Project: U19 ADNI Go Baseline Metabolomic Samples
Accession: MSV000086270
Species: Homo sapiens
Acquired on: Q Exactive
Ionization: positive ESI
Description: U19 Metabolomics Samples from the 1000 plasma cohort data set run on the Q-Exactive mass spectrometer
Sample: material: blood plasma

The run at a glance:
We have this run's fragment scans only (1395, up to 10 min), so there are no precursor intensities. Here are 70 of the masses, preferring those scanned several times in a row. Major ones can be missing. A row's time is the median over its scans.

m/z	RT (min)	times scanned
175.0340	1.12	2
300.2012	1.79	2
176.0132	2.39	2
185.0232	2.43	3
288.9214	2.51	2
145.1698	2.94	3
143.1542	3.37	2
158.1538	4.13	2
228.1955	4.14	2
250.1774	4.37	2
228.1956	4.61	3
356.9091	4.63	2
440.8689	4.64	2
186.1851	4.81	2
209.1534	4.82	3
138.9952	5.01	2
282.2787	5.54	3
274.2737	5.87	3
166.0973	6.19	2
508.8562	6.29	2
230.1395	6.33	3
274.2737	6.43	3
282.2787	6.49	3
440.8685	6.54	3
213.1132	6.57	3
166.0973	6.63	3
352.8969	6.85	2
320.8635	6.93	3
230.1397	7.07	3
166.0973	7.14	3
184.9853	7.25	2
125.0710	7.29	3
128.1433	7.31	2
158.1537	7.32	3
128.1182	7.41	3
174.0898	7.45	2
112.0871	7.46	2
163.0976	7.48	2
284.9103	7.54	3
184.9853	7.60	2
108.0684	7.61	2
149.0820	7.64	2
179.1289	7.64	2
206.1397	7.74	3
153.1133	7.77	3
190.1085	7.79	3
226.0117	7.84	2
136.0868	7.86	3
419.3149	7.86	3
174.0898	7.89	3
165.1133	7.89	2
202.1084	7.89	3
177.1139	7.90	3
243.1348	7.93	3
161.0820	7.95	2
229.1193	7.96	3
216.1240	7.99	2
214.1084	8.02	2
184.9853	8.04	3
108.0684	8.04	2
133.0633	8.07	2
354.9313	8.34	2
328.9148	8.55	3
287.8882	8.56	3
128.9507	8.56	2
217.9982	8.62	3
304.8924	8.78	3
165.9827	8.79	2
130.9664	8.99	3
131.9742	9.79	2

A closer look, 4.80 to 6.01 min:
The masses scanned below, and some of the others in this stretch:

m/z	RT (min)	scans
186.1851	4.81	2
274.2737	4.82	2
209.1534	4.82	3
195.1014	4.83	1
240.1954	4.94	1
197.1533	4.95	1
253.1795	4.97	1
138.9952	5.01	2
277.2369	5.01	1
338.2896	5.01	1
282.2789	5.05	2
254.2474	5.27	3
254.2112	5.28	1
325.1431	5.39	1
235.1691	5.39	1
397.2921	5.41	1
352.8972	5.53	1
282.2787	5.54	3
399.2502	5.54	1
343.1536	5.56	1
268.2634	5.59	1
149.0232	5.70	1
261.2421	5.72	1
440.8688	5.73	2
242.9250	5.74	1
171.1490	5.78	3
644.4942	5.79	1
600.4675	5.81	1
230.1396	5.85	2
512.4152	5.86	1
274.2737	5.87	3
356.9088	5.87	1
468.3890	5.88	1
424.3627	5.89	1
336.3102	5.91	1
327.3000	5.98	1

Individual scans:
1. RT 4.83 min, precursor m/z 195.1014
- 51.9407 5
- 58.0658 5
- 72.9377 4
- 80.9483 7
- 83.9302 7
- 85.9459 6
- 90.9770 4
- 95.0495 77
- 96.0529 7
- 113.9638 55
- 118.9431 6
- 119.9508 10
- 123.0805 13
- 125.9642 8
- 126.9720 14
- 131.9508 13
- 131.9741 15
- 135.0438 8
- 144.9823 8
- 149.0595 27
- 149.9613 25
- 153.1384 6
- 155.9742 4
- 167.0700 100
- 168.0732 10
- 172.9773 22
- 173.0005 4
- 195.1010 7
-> Ion C11H15O3+, likely [M+H]+ of C11H14O3; structure open. Confidence 0.95.
Fragment ions: 95.0495 C6H7O+; 123.0805 C8H11O+ (C3H4O2 lost); 135.0438 C8H7O2+ (C3H8O lost); 149.0595 C9H9O2+ (C2H6O lost); 167.0700 C9H11O3+ (C2H4 lost); 195.1010 C11H15O3+ precursor
Possible structures for C11H14O3 [M+H]+ (probability): Ethyl 4-ethoxybenzoate, CCOC(=O)c1ccc(OCC)cc1, p=41%; none of these, p=59%

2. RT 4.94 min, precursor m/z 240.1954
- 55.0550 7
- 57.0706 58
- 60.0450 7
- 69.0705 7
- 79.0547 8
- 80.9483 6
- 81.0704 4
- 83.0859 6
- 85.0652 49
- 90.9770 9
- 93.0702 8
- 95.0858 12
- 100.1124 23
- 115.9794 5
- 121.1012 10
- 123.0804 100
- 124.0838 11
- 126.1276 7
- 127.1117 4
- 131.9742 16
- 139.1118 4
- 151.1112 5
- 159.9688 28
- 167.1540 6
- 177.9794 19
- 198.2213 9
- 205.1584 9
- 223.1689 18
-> Ion formula C14H26NO2+; adduct and structure open. Confidence 0.98.
Fragment ions: 55.0550 C4H7+; 57.0706 C4H9+; 69.0705 C5H9+; 79.0547 C6H7+; 83.0859 C6H11+; 85.0652 C5H9O+; 93.0702 C7H9+; 95.0858 C7H11+; 121.1012 C9H13+; 123.0804 C8H11O+; 127.1117 C8H15O+; 139.1118 C9H15O+; 151.1112 C10H15O+ (C4H11NO lost); 205.1584 C14H21O+ (H2O + NH3 lost); 223.1689 C14H23O2+ (NH3 lost)

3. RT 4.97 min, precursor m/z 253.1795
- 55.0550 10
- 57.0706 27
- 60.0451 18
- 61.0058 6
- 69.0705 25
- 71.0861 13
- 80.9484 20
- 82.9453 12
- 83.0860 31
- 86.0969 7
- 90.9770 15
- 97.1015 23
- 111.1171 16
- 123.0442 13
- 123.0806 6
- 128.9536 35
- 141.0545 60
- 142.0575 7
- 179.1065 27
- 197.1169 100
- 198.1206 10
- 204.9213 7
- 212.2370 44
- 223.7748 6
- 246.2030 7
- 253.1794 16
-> Ion C15H25O3+, likely [M+H]+ of C15H24O3; structure open. Confidence 0.96.
Fragment ions: 55.0550 C4H7+; 57.0706 C4H9+; 69.0705 C5H9+; 71.0861 C5H11+; 83.0860 C6H11+; 97.1015 C7H13+; 111.1171 C8H15+; 123.0442 C7H7O2+; 123.0806 C8H11O+; 141.0545 C7H9O3+; 179.1065 C11H15O2+ (C4H10O lost); 197.1169 C11H17O3+ (C4H8 lost); 253.1794 C15H25O3+ precursor

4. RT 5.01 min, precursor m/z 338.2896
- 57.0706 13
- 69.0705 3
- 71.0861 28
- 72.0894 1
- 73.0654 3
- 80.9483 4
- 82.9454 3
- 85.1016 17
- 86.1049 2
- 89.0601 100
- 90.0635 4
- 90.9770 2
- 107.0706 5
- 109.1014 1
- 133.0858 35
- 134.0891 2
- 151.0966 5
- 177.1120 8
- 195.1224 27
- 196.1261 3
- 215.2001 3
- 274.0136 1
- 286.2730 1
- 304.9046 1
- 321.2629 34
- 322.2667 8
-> Ion C17H40NO5+, likely [M+NH4]+ of C17H36O5; structure open. Confidence 1.00.
Fragment ions: 57.0706 C4H9+; 71.0861 C5H11+; 85.1016 C6H13+; 107.0706 C4H11O3+; 151.0966 C6H15O4+; 195.1224 C8H19O5+; 321.2629 C17H37O5+ (NH3 lost)
Possible structures for C17H36O5 [M+NH4]+ (probability): 2-[2-[2-(2-nonoxyethoxy)ethoxy]ethoxy]ethanol, CCCCCCCCCOCCOCCOCCOCCO, p=29%; 2-[2-[2-[2-(7-methyloctoxy)ethoxy]ethoxy]ethoxy]ethanol, CC(C)CCCCCCOCCOCCOCCOCCO, p=18%; 2-[2-[2-[2-(6-methyloctoxy)ethoxy]ethoxy]ethoxy]ethanol, CCC(C)CCCCCOCCOCCOCCOCCO, p=9%; none of these, p=44%

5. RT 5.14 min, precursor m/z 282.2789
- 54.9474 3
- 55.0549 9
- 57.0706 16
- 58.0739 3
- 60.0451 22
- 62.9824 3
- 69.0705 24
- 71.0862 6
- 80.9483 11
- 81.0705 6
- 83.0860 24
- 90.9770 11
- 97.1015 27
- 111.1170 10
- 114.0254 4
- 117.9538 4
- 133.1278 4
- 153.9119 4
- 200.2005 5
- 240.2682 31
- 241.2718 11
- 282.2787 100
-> Ion formula C18H36NO+; adduct and structure open. Confidence 1.00.
Fragment ions: 55.0549 C4H7+; 57.0706 C4H9+; 60.0451 C2H6NO+; 69.0705 C5H9+; 71.0862 C5H11+; 81.0705 C6H9+; 83.0860 C6H11+; 97.1015 C7H13+; 111.1170 C8H15+; 200.2005 C12H26NO+ (C6H10 lost); 240.2682 C16H34N+ (C2H2O lost); 282.2787 C18H36NO+ precursor
Possible structures (probability): N-[(E)-hexadec-2-enyl]acetamide, CCCCCCCCCCCCCC=CCNC(C)=O as [M+H]+, p=44%; N-[(2S,3R)-3-hydroxyhexadecan-2-yl]acetamide, CCCCCCCCCCCCCC(O)C(C)NC(C)=O as [M+H-H2O]+, p=8%; none of these, p=48%

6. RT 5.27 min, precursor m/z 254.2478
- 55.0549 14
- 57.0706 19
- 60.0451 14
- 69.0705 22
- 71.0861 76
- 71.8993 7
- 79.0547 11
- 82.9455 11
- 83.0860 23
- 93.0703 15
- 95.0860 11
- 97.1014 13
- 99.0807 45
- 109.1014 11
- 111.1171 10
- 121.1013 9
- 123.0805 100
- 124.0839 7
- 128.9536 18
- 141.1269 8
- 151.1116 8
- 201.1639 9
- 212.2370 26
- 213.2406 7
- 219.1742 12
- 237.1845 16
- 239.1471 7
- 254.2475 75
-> Ion formula C16H32NO+; adduct and structure open. Confidence 0.99.
Fragment ions: 55.0549 C4H7+; 57.0706 C4H9+; 60.0451 C2H6NO+; 69.0705 C5H9+; 71.0861 C5H11+; 79.0547 C6H7+; 83.0860 C6H11+; 93.0703 C7H9+; 95.0860 C7H11+; 97.1014 C7H13+; 99.0807 C6H11O+; 109.1014 C8H13+; 111.1171 C8H15+; 121.1013 C9H13+; 123.0805 C8H11O+; 141.1269 C9H17O+; 212.2370 C14H30N+ (C2H2O lost); 254.2475 C16H32NO+ precursor
Possible structures for C16H31NO [M+H]+ (probability): N-[(E)-tetradec-2-enyl]acetamide, CCCCCCCCCCCC=CCNC(C)=O, p=25%; none of these, p=75%

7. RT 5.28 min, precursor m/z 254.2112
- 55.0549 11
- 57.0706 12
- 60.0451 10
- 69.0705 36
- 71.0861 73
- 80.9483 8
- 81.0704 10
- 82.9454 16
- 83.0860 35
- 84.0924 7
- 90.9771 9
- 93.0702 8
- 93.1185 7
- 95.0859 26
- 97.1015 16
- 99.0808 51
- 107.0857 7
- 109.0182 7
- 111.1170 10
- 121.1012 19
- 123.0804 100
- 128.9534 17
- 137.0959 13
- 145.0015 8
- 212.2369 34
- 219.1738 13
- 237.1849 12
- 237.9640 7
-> Ion C15H28NO2+, likely [M+NH4]+ of C15H24O2; structure open. Confidence 0.93.
Fragment ions: 55.0549 C4H7+; 57.0706 C4H9+; 69.0705 C5H9+; 71.0861 C5H11+; 81.0704 C6H9+; 83.0860 C6H11+; 93.0702 C7H9+; 95.0859 C7H11+; 97.1015 C7H13+; 99.0808 C6H11O+; 107.0857 C8H11+; 111.1170 C8H15+; 121.1012 C9H13+; 123.0804 C8H11O+; 137.0959 C9H13O+; 219.1738 C15H23O+ (H2O + NH3 lost); 237.1849 C15H25O2+ (NH3 lost)

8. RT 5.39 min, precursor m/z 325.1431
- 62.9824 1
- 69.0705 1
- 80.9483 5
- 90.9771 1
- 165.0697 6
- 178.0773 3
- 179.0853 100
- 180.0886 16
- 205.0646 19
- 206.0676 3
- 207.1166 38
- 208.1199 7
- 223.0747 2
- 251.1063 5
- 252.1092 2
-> Ion C20H21O4+, likely [M+H]+ of C20H20O4; structure open. Confidence 0.97.
Fragment ions: 165.0697 C13H9+; 179.0853 C14H11+; 205.0646 C15H9O+; 207.1166 C16H15+; 251.1063 C17H15O2+ (C3H6O2 lost)

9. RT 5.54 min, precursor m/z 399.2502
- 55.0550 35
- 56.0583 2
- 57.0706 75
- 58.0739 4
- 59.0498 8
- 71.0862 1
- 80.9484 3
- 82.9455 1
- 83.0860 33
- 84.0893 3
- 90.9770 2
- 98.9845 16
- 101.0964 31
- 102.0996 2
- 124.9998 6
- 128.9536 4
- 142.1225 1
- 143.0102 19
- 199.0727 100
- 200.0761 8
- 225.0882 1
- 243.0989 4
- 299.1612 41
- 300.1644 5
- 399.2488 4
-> [M+H]+ of C18H39O7P: Tri(butoxyethyl)phosphate, CCCCOCCOP(=O)(OCCOCCCC)OCCOCCCC. Confidence 0.97.
Fragment ions: 55.0550 C4H7+; 57.0706 C4H9+ (*CCCC); 59.0498 C3H7O+; 83.0860 C6H11+; 98.9845 H4O4P+; 101.0964 C6H13O+ (*CCOCCCC); 124.9998 C2H6O4P+; 143.0102 C2H8O5P+; 199.0727 C6H16O5P+; 299.1612 C12H28O6P+ (*OP(=O)(OCCOCCCC)OCCOCCCC); 399.2488 C18H40O7P+ precursor
Possible structures for C18H39O7P [M+H]+ (probability): Tri(butoxyethyl)phosphate, CCCCOCCOP(=O)(OCCOCCCC)OCCOCCCC, p=97%; none of these, p=3%

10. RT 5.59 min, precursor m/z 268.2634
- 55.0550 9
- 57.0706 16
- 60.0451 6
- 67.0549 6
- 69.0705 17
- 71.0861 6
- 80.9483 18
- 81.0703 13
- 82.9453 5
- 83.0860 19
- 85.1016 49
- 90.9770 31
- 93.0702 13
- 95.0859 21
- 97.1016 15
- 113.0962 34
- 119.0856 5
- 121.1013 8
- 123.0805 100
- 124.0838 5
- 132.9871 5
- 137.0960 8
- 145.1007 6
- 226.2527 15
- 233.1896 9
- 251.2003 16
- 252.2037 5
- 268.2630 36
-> Ion formula C17H34NO+; adduct and structure open. Confidence 0.94.
Fragment ions: 55.0550 C4H7+; 57.0706 C4H9+; 60.0451 C2H6NO+; 67.0549 C5H7+; 69.0705 C5H9+; 71.0861 C5H11+; 81.0703 C6H9+; 83.0860 C6H11+; 85.1016 C6H13+; 93.0702 C7H9+; 95.0859 C7H11+; 97.1016 C7H13+; 113.0962 C7H13O+; 119.0856 C9H11+; 121.1013 C9H13+; 123.0805 C8H11O+; 137.0960 C9H13O+; 226.2527 C15H32N+ (C2H2O lost); 268.2630 C17H34NO+ precursor
Possible structures for C17H33NO [M+H]+ (probability): N-[(E)-pentadec-2-enyl]acetamide, CCCCCCCCCCCCC=CCNC(C)=O, p=15%; amylamine-C12:1, C=CCCCCCCCCCC(=O)NCCCCC, p=3%; none of these, p=82%

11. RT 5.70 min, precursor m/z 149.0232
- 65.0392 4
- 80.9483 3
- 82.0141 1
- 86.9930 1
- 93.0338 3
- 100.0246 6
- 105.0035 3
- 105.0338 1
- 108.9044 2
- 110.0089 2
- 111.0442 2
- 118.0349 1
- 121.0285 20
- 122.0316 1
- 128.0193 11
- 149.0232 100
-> Ion formula C8H5O3+; adduct and structure open. Possibly formed in the source. Confidence 1.00.
Fragment ions: 65.0392 C5H5+ (C3O3 lost); 93.0338 C6H5O+ (C2O2 lost); 105.0338 C7H5O+ (CO2 lost); 121.0285 C7H5O2+ (CO lost); 149.0232 C8H5O3+ precursor

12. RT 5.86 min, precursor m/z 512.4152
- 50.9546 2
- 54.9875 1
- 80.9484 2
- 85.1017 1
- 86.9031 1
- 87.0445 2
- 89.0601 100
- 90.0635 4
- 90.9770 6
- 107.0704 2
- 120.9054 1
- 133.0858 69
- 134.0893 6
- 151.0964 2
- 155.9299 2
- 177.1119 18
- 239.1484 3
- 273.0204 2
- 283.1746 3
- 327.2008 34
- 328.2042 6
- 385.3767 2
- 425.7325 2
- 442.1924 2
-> Ion C26H58NO8+, likely [M+NH4]+ of C26H54O8; structure open. Confidence 0.95.
Fragment ions: 89.0601 C4H9O2+; 133.0858 C6H13O3+; 177.1119 C8H17O4+; 327.2008 C14H31O8+

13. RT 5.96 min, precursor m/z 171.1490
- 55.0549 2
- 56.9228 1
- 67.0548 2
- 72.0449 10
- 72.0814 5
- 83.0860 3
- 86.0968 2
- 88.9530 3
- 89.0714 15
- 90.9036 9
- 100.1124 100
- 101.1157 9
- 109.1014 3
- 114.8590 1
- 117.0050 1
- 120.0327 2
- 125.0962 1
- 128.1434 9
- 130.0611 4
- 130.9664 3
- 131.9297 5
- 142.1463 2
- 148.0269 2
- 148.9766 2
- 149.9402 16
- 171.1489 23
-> Ion C9H19N2O+, likely [M+H]+ of C9H18N2O; structure open. Confidence 0.90.
Fragment ions: 72.0449 C3H6NO+ (C6H13N lost); 72.0814 C4H10N+ (C5H9NO lost); 89.0714 C3H9N2O+ (C6H10 lost); 100.1124 C6H14N+ (C3H5NO lost); 128.1434 C8H18N+ (HNCO lost); 171.1489 C9H19N2O+ precursor
Possible structures for C9H18N2O [M+H]+ (probability): 2-amino-N-cyclohexylpropanamide, CC(N)C(=O)NC1CCCCC1, p=21%; none of these, p=79%

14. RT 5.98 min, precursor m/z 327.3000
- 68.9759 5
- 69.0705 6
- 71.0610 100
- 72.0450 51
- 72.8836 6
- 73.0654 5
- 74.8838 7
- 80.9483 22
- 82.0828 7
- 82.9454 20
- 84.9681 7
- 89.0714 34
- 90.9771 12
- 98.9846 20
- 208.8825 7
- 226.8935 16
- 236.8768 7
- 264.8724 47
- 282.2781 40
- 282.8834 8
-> Ion C19H39N2O2+, likely [M+H]+ of C19H38N2O2; structure open. Confidence 0.90.
Fragment ions: 69.0705 C5H9+; 71.0610 C3H7N2+; 72.0450 C3H6NO+; 89.0714 C3H9N2O+

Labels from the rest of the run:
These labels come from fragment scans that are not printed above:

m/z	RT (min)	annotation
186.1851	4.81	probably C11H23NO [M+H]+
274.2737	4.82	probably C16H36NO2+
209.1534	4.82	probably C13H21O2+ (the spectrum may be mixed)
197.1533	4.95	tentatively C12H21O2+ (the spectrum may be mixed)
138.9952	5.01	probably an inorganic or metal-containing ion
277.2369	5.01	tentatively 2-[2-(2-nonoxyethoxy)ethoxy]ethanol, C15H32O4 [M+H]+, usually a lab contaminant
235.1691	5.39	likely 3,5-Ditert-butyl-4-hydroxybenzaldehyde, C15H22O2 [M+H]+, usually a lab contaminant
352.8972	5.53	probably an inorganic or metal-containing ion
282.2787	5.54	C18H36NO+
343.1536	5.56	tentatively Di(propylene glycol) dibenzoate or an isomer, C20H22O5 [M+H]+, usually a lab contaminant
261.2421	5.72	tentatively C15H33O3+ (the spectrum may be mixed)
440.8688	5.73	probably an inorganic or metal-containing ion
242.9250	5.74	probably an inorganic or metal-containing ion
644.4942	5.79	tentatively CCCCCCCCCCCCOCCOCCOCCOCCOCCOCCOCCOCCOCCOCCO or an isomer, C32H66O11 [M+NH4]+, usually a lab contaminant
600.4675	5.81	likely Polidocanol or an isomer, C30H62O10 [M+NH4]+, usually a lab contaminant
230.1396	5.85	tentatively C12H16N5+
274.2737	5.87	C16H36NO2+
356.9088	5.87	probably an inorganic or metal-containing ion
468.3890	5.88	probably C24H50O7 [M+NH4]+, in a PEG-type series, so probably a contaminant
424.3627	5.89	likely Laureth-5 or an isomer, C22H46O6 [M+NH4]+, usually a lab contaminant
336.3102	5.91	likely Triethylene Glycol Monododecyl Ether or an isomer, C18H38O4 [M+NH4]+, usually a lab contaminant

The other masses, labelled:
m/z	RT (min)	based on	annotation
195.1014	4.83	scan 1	probably C11H14O3 [M+H]+
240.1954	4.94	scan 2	C14H26NO2+
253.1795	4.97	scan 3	probably C15H24O3 [M+H]+
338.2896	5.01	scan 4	probably C17H36O5 [M+NH4]+
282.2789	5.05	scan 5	C18H36NO+
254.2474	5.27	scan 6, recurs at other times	C16H32NO+ (perhaps background, or a peak's tail)
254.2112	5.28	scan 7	probably C15H24O2 [M+NH4]+
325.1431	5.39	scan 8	probably C20H20O4 [M+H]+
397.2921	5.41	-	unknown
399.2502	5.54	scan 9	Tri(butoxyethyl)phosphate, C18H39O7P [M+H]+, usually a lab contaminant
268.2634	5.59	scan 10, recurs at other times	C17H34NO+ (perhaps background, or a peak's tail)
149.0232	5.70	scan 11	C8H5O3+
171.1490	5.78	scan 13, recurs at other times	probably C9H18N2O [M+H]+ (perhaps background, or a peak's tail)
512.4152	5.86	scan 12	probably C26H54O8 [M+NH4]+, in a PEG-type series, so probably a contaminant
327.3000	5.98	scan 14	probably C19H38N2O2 [M+H]+